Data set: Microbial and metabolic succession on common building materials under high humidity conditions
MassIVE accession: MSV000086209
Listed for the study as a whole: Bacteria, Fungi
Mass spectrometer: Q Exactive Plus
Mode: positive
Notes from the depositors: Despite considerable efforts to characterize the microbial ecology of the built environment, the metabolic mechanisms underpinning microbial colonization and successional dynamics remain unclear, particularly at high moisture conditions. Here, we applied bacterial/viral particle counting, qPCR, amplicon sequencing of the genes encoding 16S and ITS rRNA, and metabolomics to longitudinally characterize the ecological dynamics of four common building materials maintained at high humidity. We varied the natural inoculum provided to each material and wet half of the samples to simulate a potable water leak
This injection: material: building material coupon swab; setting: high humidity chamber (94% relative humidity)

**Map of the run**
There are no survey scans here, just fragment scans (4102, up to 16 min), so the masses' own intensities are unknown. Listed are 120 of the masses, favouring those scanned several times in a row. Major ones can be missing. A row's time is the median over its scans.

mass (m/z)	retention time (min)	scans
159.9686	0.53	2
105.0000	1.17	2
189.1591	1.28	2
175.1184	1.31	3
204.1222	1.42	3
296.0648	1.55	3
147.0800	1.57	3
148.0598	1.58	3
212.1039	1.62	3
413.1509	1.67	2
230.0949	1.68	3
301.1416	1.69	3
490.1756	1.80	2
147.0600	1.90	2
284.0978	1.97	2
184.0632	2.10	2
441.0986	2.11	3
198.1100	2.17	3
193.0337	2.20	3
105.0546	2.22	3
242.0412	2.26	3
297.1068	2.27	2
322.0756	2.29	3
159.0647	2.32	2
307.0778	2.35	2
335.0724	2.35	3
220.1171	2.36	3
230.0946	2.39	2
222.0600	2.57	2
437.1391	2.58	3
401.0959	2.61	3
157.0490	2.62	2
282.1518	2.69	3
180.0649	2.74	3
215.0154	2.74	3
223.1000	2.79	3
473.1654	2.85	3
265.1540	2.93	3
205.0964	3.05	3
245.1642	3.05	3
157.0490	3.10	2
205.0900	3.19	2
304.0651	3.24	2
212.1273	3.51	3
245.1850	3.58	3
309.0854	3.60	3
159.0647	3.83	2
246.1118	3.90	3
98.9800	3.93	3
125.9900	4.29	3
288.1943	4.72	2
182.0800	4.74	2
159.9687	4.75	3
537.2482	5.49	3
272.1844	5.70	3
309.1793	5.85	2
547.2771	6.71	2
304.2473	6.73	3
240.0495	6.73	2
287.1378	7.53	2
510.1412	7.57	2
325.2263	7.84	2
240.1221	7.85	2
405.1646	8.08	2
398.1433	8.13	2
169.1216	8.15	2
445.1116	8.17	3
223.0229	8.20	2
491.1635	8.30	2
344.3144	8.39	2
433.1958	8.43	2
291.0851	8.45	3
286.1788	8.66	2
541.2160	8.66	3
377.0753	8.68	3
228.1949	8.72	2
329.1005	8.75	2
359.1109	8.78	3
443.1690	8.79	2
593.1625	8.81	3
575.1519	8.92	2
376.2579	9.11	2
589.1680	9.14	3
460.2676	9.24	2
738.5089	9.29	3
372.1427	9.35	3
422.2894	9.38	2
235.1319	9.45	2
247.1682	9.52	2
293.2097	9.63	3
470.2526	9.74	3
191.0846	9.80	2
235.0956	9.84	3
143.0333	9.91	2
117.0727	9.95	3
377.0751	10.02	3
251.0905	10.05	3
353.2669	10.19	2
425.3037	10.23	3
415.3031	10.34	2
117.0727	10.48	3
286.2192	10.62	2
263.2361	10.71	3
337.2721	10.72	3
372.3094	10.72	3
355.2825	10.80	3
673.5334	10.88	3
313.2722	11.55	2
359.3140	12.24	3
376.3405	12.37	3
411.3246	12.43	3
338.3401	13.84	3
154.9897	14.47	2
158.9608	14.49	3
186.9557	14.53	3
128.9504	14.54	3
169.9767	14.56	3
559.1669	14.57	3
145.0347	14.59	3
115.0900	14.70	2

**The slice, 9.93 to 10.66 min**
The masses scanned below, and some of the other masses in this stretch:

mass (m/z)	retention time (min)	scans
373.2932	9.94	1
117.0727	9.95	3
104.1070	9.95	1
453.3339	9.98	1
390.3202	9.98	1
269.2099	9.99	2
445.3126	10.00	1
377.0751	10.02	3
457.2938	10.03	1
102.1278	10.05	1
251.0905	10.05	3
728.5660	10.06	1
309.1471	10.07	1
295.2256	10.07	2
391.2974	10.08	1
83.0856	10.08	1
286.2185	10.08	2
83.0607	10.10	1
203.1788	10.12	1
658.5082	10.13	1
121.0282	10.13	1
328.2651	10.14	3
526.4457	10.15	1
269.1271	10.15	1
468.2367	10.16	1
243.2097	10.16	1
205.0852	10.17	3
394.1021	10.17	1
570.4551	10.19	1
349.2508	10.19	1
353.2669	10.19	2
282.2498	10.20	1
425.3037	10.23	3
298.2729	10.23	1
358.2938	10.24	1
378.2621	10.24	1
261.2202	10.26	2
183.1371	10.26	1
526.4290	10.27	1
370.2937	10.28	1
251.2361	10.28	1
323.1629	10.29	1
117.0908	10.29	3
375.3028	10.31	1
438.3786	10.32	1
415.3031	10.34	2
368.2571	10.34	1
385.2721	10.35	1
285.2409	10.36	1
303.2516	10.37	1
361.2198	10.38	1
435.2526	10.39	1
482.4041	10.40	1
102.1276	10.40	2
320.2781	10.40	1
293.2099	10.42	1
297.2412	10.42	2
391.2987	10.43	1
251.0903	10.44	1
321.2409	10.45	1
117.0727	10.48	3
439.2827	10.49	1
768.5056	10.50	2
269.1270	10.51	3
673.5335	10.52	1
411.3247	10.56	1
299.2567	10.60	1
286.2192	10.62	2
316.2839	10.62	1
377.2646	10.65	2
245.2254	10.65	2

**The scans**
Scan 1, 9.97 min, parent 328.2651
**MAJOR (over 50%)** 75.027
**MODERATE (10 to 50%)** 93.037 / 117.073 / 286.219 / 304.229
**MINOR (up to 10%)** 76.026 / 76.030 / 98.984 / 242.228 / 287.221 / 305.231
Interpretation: Ranked ion formulas (unconfirmed): C19H38NOS+ 0.47. Neutral losses: C3H6 to 286.219.

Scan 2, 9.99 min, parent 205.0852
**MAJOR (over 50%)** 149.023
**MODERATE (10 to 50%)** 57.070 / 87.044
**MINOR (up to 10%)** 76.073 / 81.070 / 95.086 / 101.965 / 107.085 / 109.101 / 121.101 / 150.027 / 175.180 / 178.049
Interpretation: The ion is C12H13O3+. Confidence 1.00.
Peak formulas, by exact mass:
149.023: C8H5O3+ (C4H8 lost)
87.044: C4H7O2+
57.070: C4H9+

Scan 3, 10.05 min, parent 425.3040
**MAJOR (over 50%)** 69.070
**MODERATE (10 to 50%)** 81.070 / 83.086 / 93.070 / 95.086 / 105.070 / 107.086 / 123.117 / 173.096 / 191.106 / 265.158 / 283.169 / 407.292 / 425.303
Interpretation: The ion is C28H41O3+. Confidence 1.00.
Peak formulas, by exact mass:
425.303: C28H41O3+ (precursor)
407.292: C28H39O2+ (H2O lost)
283.169: C19H23O2+
265.158: C19H21O+
191.106: C12H15O2+
173.096: C12H13O+
123.117: C9H15+
107.086: C8H11+
105.070: C8H9+
95.086: C7H11+
93.070: C7H9+
83.086: C6H11+
81.070: C6H9+
69.070: C5H9+

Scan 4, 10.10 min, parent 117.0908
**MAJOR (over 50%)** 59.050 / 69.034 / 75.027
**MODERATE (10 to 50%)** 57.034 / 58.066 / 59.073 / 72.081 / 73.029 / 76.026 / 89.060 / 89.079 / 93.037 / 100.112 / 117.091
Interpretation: The ion is C6H13O2+. Some main peaks are unassigned, so the spectrum may be mixed.

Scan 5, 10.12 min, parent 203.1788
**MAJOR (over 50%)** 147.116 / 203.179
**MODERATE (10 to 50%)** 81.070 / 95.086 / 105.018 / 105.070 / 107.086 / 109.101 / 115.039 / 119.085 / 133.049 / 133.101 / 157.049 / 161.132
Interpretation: The ion is C15H23+. Confidence 1.00.
Peak formulas, by exact mass:
203.179: C15H23+ (precursor)
161.132: C12H17+ (C3H6 lost)
147.116: C11H15+ (C4H8 lost)
133.101: C10H13+ (C5H10 lost)
119.085: C9H11+ (C6H12 lost)
109.101: C8H13+ (C7H10 lost)
107.086: C8H11+ (C7H12 lost)
105.070: C8H9+ (C7H14 lost)
95.086: C7H11+
81.070: C6H9+

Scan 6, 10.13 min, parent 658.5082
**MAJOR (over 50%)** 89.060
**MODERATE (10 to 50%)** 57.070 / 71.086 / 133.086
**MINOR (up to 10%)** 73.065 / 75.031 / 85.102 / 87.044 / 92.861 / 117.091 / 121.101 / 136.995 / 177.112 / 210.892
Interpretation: Tentatively C13-Alcohol-10-ethoxylate, CCCCCCCCCCCCCOCCOCCOCCOCCOCCOCCOCCOCCOCCOCCO or a related isomer (C33H68O11, [M+NH4]+). Confidence 0.52.
Structure candidates for C33H68O11 [M+NH4]+, most likely first:
C13-Alcohol-10-ethoxylate, CCCCCCCCCCCCCOCCOCCOCCOCCOCCOCCOCCOCCOCCOCCO, p=38%
CC(C)CCCCCCCCCCOCCOCCOCCOCCOCCOCCOCCOCCOCCOCCO, p=4%
something else, p=58%
Peak formulas, by exact mass:
177.112: C8H17O4+
133.086: C6H13O3+
121.101: C9H13+
117.091: C6H13O2+
89.060: C4H9O2+
87.044: C4H7O2+
85.102: C6H13+
73.065: C4H9O+
71.086: C5H11+
57.070: C4H9+

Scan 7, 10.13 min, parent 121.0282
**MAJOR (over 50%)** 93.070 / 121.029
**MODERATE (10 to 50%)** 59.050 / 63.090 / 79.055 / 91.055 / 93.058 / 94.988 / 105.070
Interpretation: Best ion formula, uncertain: C7H5O2+. The call may need more than this one scan. Some main peaks are unassigned, so the spectrum may be mixed.

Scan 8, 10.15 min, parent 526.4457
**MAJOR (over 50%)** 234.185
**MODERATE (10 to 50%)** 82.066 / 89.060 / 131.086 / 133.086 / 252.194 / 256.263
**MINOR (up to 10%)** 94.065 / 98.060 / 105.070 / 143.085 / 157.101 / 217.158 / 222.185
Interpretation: Fragments with one fitting formula: 157.101 C12H13+, 143.085 C11H11+, 133.086 C6H13O3+, 131.086 C10H11+, 105.070 C8H9+, 98.060 C5H8NO+, 94.065 C6H8N+, 89.060 C4H9O2+, 82.066 C5H8N+. Possible markers: 89.060 (polyethylene glycol unit).

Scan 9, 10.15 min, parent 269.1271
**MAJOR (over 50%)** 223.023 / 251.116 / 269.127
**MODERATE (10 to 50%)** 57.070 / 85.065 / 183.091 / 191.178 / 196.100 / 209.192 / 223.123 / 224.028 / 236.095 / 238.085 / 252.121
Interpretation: C16H17N2O2+; most likely C16H16N2O2 as [M+H]+. No structure assigned. Confidence 0.75.
Structure candidates for C16H16N2O2 [M+H]+, most likely first:
Rugulovasine B, CNC1Cc2c[nH]c3cccc(c23)C12C=C(C)C(=O)O2, p=21%
CC1=CC2(O)c3cccc4[nH]cc(c34)CC2N(C)C1=O, p=14%
CN1C=C(C(=O)O)C2CC1Cc1c[nH]c3cccc2c13, p=3%
something else, p=62%
Peak formulas, by exact mass:
269.127: C16H17N2O2+ (precursor)
251.116: C16H15N2O+ (H2O lost)
238.085: C15H12NO2+ (CH5N lost)
236.095: C15H12N2O+•
223.123: C15H15N2+ (CH2O2 lost)
196.100: C13H12N2+•
183.091: C12H11N2+ (C4H6O2 lost)
85.065: C5H9O+
57.070: C4H9+

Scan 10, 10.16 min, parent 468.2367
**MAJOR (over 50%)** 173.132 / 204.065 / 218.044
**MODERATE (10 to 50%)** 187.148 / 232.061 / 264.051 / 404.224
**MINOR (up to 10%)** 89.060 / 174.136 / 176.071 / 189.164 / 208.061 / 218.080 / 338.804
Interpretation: C27H34NO6+; most likely C27H33NO6 as [M+H]+. No structure assigned. Confidence 0.95.
Peak formulas, by exact mass:
264.051: C12H10NO6+
232.061: C12H10NO4+
218.080: C12H12NO3+
218.044: C11H8NO4+
204.065: C11H10NO3+
189.164: C14H21+
187.148: C14H19+
176.071: C10H10NO2+
173.132: C13H17+

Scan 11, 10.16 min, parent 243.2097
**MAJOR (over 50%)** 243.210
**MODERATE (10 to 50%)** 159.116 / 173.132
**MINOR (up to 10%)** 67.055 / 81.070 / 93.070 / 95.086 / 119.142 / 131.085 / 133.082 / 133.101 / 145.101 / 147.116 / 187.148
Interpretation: The ion is C18H27+. Confidence 1.00.
Peak formulas, by exact mass:
243.210: C18H27+ (precursor)
187.148: C14H19+ (C4H8 lost)
173.132: C13H17+ (C5H10 lost)
159.116: C12H15+ (C6H12 lost)
147.116: C11H15+ (C7H12 lost)
145.101: C11H13+ (C7H14 lost)
133.101: C10H13+
131.085: C10H11+
95.086: C7H11+
93.070: C7H9+
81.070: C6H9+
67.055: C5H7+

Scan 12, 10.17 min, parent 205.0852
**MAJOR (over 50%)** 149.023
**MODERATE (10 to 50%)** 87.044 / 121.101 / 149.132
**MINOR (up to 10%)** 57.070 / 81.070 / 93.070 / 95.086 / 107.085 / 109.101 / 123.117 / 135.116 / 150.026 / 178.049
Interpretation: [M+H-H2O]+ of C12H14O4; best candidate, uncertain: Monobutyl phthalate, CCCCOC(=O)c1ccccc1C(=O)O. Confidence 0.55. Class: Benzene and substituted derivatives.
Structure candidates for C12H14O4 [M+H-H2O]+, most likely first:
Monobutyl phthalate, CCCCOC(=O)c1ccccc1C(=O)O, p=55%
something else, p=45%
Peak formulas, by exact mass:
149.023: C8H5O3+ (C4H8 lost)
121.101: C9H13+ (C3O3 lost)
87.044: C4H7O2+
81.070: C6H9+
57.070: C4H9+

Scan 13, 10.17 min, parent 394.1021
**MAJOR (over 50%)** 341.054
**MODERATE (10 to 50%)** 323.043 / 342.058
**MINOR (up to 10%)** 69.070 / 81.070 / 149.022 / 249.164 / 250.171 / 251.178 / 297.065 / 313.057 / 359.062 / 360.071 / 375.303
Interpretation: Ranked ion formulas (unconfirmed): C20H16N3O6+ 0.44.

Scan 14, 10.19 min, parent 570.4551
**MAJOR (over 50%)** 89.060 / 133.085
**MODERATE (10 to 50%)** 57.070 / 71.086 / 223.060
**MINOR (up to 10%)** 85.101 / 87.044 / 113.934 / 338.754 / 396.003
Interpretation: Tentatively CCCCCCCCCCCCCOCCOCCOCCOCCOCCOCCOCCOCCO or a related isomer (C29H60O9, [M+NH4]+). Confidence 0.53.
Peak formulas, by exact mass:
133.085: C6H13O3+
89.060: C4H9O2+
87.044: C4H7O2+
85.101: C6H13+
71.086: C5H11+
57.070: C4H9+

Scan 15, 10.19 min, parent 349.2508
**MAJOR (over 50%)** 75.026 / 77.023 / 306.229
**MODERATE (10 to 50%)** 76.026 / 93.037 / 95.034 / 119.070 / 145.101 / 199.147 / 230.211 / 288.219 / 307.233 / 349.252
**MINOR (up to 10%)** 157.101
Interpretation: Best ion formula, uncertain: C25H33O+. A better scan would help confirm this. Some main peaks are unassigned, so the spectrum may be mixed.

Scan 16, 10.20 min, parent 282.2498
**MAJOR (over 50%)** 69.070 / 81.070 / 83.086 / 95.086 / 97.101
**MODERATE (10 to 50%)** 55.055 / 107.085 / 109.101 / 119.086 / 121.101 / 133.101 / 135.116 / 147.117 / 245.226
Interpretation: The ion is C18H33O2+. Confidence 0.90. Class: Fatty Acyls. The selected precursor is its M+1 isotope peak.

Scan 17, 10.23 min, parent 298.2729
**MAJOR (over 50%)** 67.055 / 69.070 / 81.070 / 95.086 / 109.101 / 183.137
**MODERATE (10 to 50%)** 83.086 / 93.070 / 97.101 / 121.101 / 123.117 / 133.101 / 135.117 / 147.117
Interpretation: The ion is C18H36NO2+. Confidence 1.00.
Peak formulas, by exact mass:
183.137: C11H19O2+
147.117: C11H15+
135.117: C10H15+
133.101: C10H13+
123.117: C9H15+
121.101: C9H13+
109.101: C8H13+
97.101: C7H13+
95.086: C7H11+
93.070: C7H9+
83.086: C6H11+
81.070: C6H9+
69.070: C5H9+
67.055: C5H7+

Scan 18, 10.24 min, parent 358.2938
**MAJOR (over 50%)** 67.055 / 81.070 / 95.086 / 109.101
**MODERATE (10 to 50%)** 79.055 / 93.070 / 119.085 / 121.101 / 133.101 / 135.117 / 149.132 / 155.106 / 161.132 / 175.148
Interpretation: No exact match. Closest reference: MG 18:1 ([M+NH4]+ 374.3265), shifted by -16.0313 (-CH4). Formula C20H36O4, [M+NH4]+. The link is tentative.
Peak formulas, by exact mass:
175.148: C13H19+
161.132: C12H17+
149.132: C11H17+
135.117: C10H15+
133.101: C10H13+
121.101: C9H13+
119.085: C9H11+
109.101: C8H13+
95.086: C7H11+
93.070: C7H9+
81.070: C6H9+
79.055: C6H7+
67.055: C5H7+

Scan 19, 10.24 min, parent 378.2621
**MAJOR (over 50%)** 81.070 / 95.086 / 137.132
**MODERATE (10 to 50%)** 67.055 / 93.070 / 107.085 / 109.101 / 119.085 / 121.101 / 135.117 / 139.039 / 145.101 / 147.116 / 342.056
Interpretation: C22H36NO4+; most likely C22H32O4 as [M+NH4]+. No structure assigned. Confidence 0.84.
Peak formulas, by exact mass:
147.116: C11H15+
145.101: C11H13+
139.039: C7H7O3+
137.132: C10H17+
135.117: C10H15+
121.101: C9H13+
119.085: C9H11+
109.101: C8H13+
107.085: C8H11+
95.086: C7H11+
93.070: C7H9+
81.070: C6H9+
67.055: C5H7+

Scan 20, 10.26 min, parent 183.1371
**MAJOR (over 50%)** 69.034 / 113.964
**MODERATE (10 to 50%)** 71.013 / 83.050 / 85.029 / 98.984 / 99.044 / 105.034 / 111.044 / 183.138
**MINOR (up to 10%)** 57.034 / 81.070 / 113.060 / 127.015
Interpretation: The ion is C11H19O2+. Confidence 0.96.
Peak formulas, by exact mass:
183.138: C11H19O2+ (precursor)
113.060: C6H9O2+ (C5H10 lost)
111.044: C6H7O2+ (C5H12 lost)
99.044: C5H7O2+ (C6H12 lost)
85.029: C4H5O2+ (C7H14 lost)
83.050: C5H7O+
81.070: C6H9+
71.013: C3H3O2+
69.034: C4H5O+
57.034: C3H5O+

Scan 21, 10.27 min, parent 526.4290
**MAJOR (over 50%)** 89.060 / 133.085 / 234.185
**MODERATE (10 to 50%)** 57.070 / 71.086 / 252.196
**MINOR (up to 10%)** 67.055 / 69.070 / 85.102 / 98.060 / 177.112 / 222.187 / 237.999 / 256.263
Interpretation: The ion is C27H60NO8+. Confidence 1.00.
Peak formulas, by exact mass:
256.263: C16H34NO+
252.196: C15H26NO2+
234.185: C15H24NO+
85.102: C6H13+
71.086: C5H11+
57.070: C4H9+

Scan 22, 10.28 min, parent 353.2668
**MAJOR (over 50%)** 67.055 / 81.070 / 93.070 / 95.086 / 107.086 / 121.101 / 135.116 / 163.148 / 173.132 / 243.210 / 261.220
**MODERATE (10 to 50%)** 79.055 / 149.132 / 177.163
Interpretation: [M+H]+ of MG 18:3, C21H36O4. Confidence 0.93.
Peak formulas, by exact mass:
261.220: C18H29O+ (C3H8O3 lost)
243.210: C18H27+
177.163: C13H21+
173.132: C13H17+
163.148: C12H19+
149.132: C11H17+
135.116: C10H15+
121.101: C9H13+
107.086: C8H11+
95.086: C7H11+
93.070: C7H9+
81.070: C6H9+
79.055: C6H7+
67.055: C5H7+

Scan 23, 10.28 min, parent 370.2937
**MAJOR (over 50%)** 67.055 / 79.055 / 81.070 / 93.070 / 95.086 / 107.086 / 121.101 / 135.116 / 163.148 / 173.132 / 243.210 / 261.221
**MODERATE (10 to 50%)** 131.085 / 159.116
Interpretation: Tentative: MG 18:3 (C21H36O4, [M+NH4]+). Double-bond position and branching are not determined.
Peak formulas, by exact mass:
261.221: C18H29O+
243.210: C18H27+
173.132: C13H17+
163.148: C12H19+
159.116: C12H15+
135.116: C10H15+
131.085: C10H11+
121.101: C9H13+
107.086: C8H11+
95.086: C7H11+
93.070: C7H9+
81.070: C6H9+
79.055: C6H7+

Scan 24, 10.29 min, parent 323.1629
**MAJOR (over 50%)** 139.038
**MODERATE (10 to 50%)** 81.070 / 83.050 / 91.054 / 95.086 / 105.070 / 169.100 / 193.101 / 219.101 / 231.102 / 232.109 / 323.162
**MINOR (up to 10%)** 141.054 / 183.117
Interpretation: The ion is C21H23O3+. Confidence 0.99.
Peak formulas, by exact mass:
323.162: C21H23O3+ (precursor)
232.109: C14H16O3+•
231.102: C14H15O3+ (C7H8 lost)
219.101: C13H15O3+
193.101: C15H13+
183.117: C14H15+
169.100: C13H13+
141.054: C7H9O3+
139.038: C7H7O3+
105.070: C8H9+
95.086: C7H11+
91.054: C7H7+
83.050: C5H7O+
81.070: C6H9+

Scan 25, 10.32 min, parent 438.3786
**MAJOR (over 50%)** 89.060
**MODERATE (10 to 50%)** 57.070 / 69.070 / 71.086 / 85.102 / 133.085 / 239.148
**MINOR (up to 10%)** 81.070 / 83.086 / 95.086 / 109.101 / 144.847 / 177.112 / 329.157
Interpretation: C23H52NO6+; most likely C23H48O6 as [M+NH4]+. No structure assigned. Confidence 0.94.
Peak formulas, by exact mass:
239.148: C10H23O6+
109.101: C8H13+
95.086: C7H11+
85.102: C6H13+
83.086: C6H11+
81.070: C6H9+
71.086: C5H11+
69.070: C5H9+
57.070: C4H9+

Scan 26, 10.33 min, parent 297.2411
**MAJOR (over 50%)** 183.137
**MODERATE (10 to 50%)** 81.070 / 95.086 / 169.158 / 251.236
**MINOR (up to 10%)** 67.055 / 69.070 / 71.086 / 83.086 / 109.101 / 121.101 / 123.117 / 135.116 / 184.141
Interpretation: The ion is C18H33O3+. Confidence 0.99.
Peak formulas, by exact mass:
251.236: C17H31O+ (CH2O2 lost)
183.137: C11H19O2+
169.158: C11H21O+
135.116: C10H15+
121.101: C9H13+
109.101: C8H13+
95.086: C7H11+
81.070: C6H9+
71.086: C5H11+
67.055: C5H7+

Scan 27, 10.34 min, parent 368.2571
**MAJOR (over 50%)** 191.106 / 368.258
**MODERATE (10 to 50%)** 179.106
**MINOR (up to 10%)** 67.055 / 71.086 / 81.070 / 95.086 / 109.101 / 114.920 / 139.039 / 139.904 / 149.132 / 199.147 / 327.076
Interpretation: Best ion formula, uncertain: C24H34NO2+. Confidence 0.79.
Peak formulas, by exact mass:
368.258: C24H34NO2+ (precursor)
199.147: C15H19+
191.106: C12H15O2+
179.106: C11H15O2+
149.132: C11H17+
109.101: C8H13+
95.086: C7H11+
81.070: C6H9+
67.055: C5H7+

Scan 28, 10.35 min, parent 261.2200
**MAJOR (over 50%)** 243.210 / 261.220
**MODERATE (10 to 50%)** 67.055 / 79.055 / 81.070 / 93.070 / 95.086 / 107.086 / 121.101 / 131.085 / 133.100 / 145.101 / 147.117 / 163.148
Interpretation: The ion is C18H29O+. Confidence 1.00. Class: Fatty Acyls.
Peak formulas, by exact mass:
261.220: C18H29O+ (precursor)
243.210: C18H27+ (H2O lost)
163.148: C12H19+ (C6H10O lost)
147.117: C11H15+
145.101: C11H13+
133.100: C10H13+
131.085: C10H11+
121.101: C9H13+
107.086: C8H11+
95.086: C7H11+
93.070: C7H9+
81.070: C6H9+
79.055: C6H7+
67.055: C5H7+

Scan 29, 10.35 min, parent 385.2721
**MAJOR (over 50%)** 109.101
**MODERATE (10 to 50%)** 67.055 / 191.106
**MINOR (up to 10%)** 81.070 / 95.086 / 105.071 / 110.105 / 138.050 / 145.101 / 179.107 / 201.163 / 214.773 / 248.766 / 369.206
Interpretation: The ion is C25H37O3+. Confidence 0.92.
Structure candidates for C25H36O3 [M+H]+, most likely first:
CC12CCCCC1CCC1(C)C2CCC2(C)C(c3ccc(=O)oc3)CCC21O, p=5%
CC1=C(CCC2(C)C3CCC(CO)=CC3C2C2=CC(=O)OC2)C(C)(C)CCC1, p=4%
CC(C)=CCCC(C)=CCCC1(C)C2CCC(CO)=CC2C1C1=CC(=O)OC1, p=4%
something else, p=87%
Peak formulas, by exact mass:
191.106: C12H15O2+
179.107: C11H15O2+
109.101: C8H13+
81.070: C6H9+
67.055: C5H7+

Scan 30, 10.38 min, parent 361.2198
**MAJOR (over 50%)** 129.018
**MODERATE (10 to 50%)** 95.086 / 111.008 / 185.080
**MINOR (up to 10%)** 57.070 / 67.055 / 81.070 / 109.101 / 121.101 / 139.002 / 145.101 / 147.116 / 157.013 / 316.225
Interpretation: [M+H]+ of C18H32O7: Tributyl citrate, CCCCOC(=O)CC(O)(CC(=O)OCCCC)C(=O)OCCCC, or an isomer much like it. Confidence 0.95. Class: Carboxylic acids and derivatives.
Structure candidates for C18H32O7 [M+H]+, most likely first:
Tributyl citrate, CCCCOC(=O)CC(O)(CC(=O)OCCCC)C(=O)OCCCC, p=28%
tris(2-methylpropyl) 2-hydroxypropane-1,2,3-tricarboxylate, CC(C)COC(=O)CC(O)(CC(=O)OCC(C)C)C(=O)OCC(C)C, p=4%
something else, p=68%
Peak formulas, by exact mass:
185.080: C9H13O4+
129.018: C5H5O4+
111.008: C5H3O3+
109.101: C8H13+
95.086: C7H11+
81.070: C6H9+
67.055: C5H7+

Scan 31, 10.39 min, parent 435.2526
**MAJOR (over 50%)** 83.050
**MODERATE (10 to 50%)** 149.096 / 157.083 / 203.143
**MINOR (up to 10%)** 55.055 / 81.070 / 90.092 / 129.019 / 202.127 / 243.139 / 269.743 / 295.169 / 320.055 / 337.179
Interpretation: Fragments with one fitting formula: 149.096 C10H13O+, 90.092 C4H12NO+, 83.050 C5H7O+, 81.070 C6H9+, 55.055 C4H7+.

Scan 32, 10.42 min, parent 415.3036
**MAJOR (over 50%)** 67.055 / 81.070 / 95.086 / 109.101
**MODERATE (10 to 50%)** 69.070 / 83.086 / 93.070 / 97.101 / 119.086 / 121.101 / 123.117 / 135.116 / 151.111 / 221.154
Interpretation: Best ion formula, uncertain: C23H43O6+. Another ion of the same compound would help confirm this. Confidence 0.87.
Peak formulas, by exact mass:
221.154: C14H21O2+
151.111: C10H15O+
135.116: C10H15+
123.117: C9H15+
121.101: C9H13+
119.086: C9H11+
109.101: C8H13+
97.101: C7H13+
95.086: C7H11+
93.070: C7H9+
83.086: C6H11+
81.070: C6H9+
69.070: C5H9+
67.055: C5H7+

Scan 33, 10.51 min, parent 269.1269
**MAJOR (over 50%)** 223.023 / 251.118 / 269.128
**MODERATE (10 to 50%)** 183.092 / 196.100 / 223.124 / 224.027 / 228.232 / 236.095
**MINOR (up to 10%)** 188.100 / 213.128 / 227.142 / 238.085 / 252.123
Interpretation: C16H17N2O2+; most likely C16H16N2O2 as [M+H]+. No structure assigned. Confidence 0.75.
Structure candidates for C16H16N2O2 [M+H]+, most likely first:
Rugulovasine B, CNC1Cc2c[nH]c3cccc(c23)C12C=C(C)C(=O)O2, p=21%
CC1=CC2(O)c3cccc4[nH]cc(c34)CC2N(C)C1=O, p=14%
CN1C=C(C(=O)O)C2CC1Cc1c[nH]c3cccc2c13, p=3%
something else, p=62%
Peak formulas, by exact mass:
269.128: C16H17N2O2+ (precursor)
251.118: C16H15N2O+ (H2O lost)
238.085: C15H12NO2+ (CH5N lost)
236.095: C15H12N2O+•
223.124: C15H15N2+ (CH2O2 lost)
213.128: C15H17O+ (CN2O lost)
196.100: C13H12N2+•
183.092: C12H11N2+ (C4H6O2 lost)

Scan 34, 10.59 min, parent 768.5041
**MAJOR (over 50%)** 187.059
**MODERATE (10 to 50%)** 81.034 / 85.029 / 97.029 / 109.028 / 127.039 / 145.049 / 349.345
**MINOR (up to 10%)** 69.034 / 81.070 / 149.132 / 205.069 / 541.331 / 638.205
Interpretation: Fragments with one fitting formula: 149.132 C11H17+, 127.039 C6H7O3+, 109.028 C6H5O2+, 97.029 C5H5O2+, 85.029 C4H5O2+, 81.070 C6H9+, 81.034 C5H5O+, 69.034 C4H5O+.

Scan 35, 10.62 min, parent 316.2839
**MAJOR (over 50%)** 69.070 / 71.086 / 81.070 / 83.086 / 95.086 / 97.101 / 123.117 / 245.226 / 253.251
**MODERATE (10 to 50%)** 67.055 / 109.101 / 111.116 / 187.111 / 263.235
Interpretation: The ion is C18H38NO3+. Confidence 1.00.
Peak formulas, by exact mass:
253.251: C17H33O+ (CH5NO2 lost)
245.226: C18H29+
123.117: C9H15+
111.116: C8H15+
109.101: C8H13+
97.101: C7H13+
95.086: C7H11+
83.086: C6H11+
81.070: C6H9+
71.086: C5H11+
69.070: C5H9+
67.055: C5H7+

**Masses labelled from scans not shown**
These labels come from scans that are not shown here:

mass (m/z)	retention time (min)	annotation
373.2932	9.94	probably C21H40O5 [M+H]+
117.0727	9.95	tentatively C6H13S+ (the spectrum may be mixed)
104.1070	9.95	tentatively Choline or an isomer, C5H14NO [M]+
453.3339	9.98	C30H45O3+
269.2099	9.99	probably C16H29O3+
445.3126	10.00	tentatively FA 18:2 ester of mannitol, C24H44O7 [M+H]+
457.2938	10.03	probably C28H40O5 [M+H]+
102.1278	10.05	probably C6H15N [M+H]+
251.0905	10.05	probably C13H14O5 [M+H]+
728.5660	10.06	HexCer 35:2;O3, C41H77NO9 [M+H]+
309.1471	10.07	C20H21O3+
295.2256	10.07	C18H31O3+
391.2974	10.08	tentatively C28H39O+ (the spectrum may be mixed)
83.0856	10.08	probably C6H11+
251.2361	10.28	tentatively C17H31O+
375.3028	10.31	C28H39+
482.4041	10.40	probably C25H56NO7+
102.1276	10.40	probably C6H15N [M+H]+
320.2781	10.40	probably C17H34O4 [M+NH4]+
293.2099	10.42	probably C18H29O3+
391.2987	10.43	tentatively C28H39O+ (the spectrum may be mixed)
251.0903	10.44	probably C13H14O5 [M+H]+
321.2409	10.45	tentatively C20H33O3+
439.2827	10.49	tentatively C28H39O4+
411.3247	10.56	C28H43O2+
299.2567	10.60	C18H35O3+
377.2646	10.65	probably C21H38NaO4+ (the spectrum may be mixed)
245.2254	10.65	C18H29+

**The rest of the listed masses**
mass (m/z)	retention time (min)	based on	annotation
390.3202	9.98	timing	probably [M+NH4]+ of the molecule that gives 373.2932 (C21H40O5)
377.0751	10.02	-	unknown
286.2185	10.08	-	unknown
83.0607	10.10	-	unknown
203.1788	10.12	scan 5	C15H23+
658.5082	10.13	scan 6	tentatively C13-Alcohol-10-ethoxylate or an isomer, C33H68O11 [M+NH4]+, usually a lab contaminant
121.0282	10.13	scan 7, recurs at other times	tentatively C7H5O2+ (the spectrum may be mixed) (perhaps background, or a peak's tail)
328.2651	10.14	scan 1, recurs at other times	unknown (perhaps background, or a peak's tail)
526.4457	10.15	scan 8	unknown
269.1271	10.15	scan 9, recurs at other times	probably C16H16N2O2 [M+H]+ (perhaps background, or a peak's tail)
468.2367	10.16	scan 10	probably C27H33NO6 [M+H]+
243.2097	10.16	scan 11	C18H27+
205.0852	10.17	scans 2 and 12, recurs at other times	tentatively Monobutyl phthalate, C12H14O4 [M+H-H2O]+, usually a lab contaminant (perhaps background, or a peak's tail)
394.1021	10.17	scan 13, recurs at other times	unknown (perhaps background, or a peak's tail)
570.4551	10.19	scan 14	tentatively CCCCCCCCCCCCCOCCOCCOCCOCCOCCOCCOCCOCCO or an isomer, C29H60O9 [M+NH4]+, usually a lab contaminant
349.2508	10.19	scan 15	tentatively C25H33O+ (the spectrum may be mixed)
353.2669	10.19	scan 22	MG 18:3, C21H36O4 [M+H]+
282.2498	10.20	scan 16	perhaps an isotope peak of C18H33O2+
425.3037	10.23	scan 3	C28H41O3+
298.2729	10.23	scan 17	C18H36NO2+
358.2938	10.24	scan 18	probably C20H36O4 [M+NH4]+
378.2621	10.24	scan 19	probably C22H32O4 [M+NH4]+
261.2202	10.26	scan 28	C18H29O+
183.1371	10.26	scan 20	C11H19O2+
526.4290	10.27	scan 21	C27H60NO8+
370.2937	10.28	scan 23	tentatively MG 18:3 or an isomer, C21H36O4 [M+NH4]+
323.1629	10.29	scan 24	C21H23O3+
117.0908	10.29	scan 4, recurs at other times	probably C6H13O2+ (the spectrum may be mixed) (perhaps background, or a peak's tail)
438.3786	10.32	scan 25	probably C23H48O6 [M+NH4]+
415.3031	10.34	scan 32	tentatively C23H43O6+
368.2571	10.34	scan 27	tentatively C24H34NO2+
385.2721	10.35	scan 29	C25H37O3+
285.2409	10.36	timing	probably [M+H-H2O]+ of the molecule that gives 320.2781 (C17H34O4)
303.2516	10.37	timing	probably [M+H]+ of the molecule that gives 320.2781 (C17H34O4)
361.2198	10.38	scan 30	Tributyl citrate or an isomer, C18H32O7 [M+H]+, usually a lab contaminant
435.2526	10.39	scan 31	unknown
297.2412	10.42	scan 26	C18H33O3+
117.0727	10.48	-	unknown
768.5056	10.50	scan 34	unknown
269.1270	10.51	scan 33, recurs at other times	probably C16H16N2O2 [M+H]+ (perhaps background, or a peak's tail)
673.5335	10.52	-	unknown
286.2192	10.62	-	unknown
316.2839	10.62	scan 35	C18H38NO3+

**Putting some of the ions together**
- At 9.94 min, 2 masses probably come from one molecule, C21H40O5: 373.2932 [M+H]+ and 390.3202 [M+NH4]+.
- At 10.40 min, 3 masses probably come from one molecule, C17H34O4: 320.2781 [M+NH4]+, 303.2516 [M+H]+ and 285.2409 [M+H-H2O]+.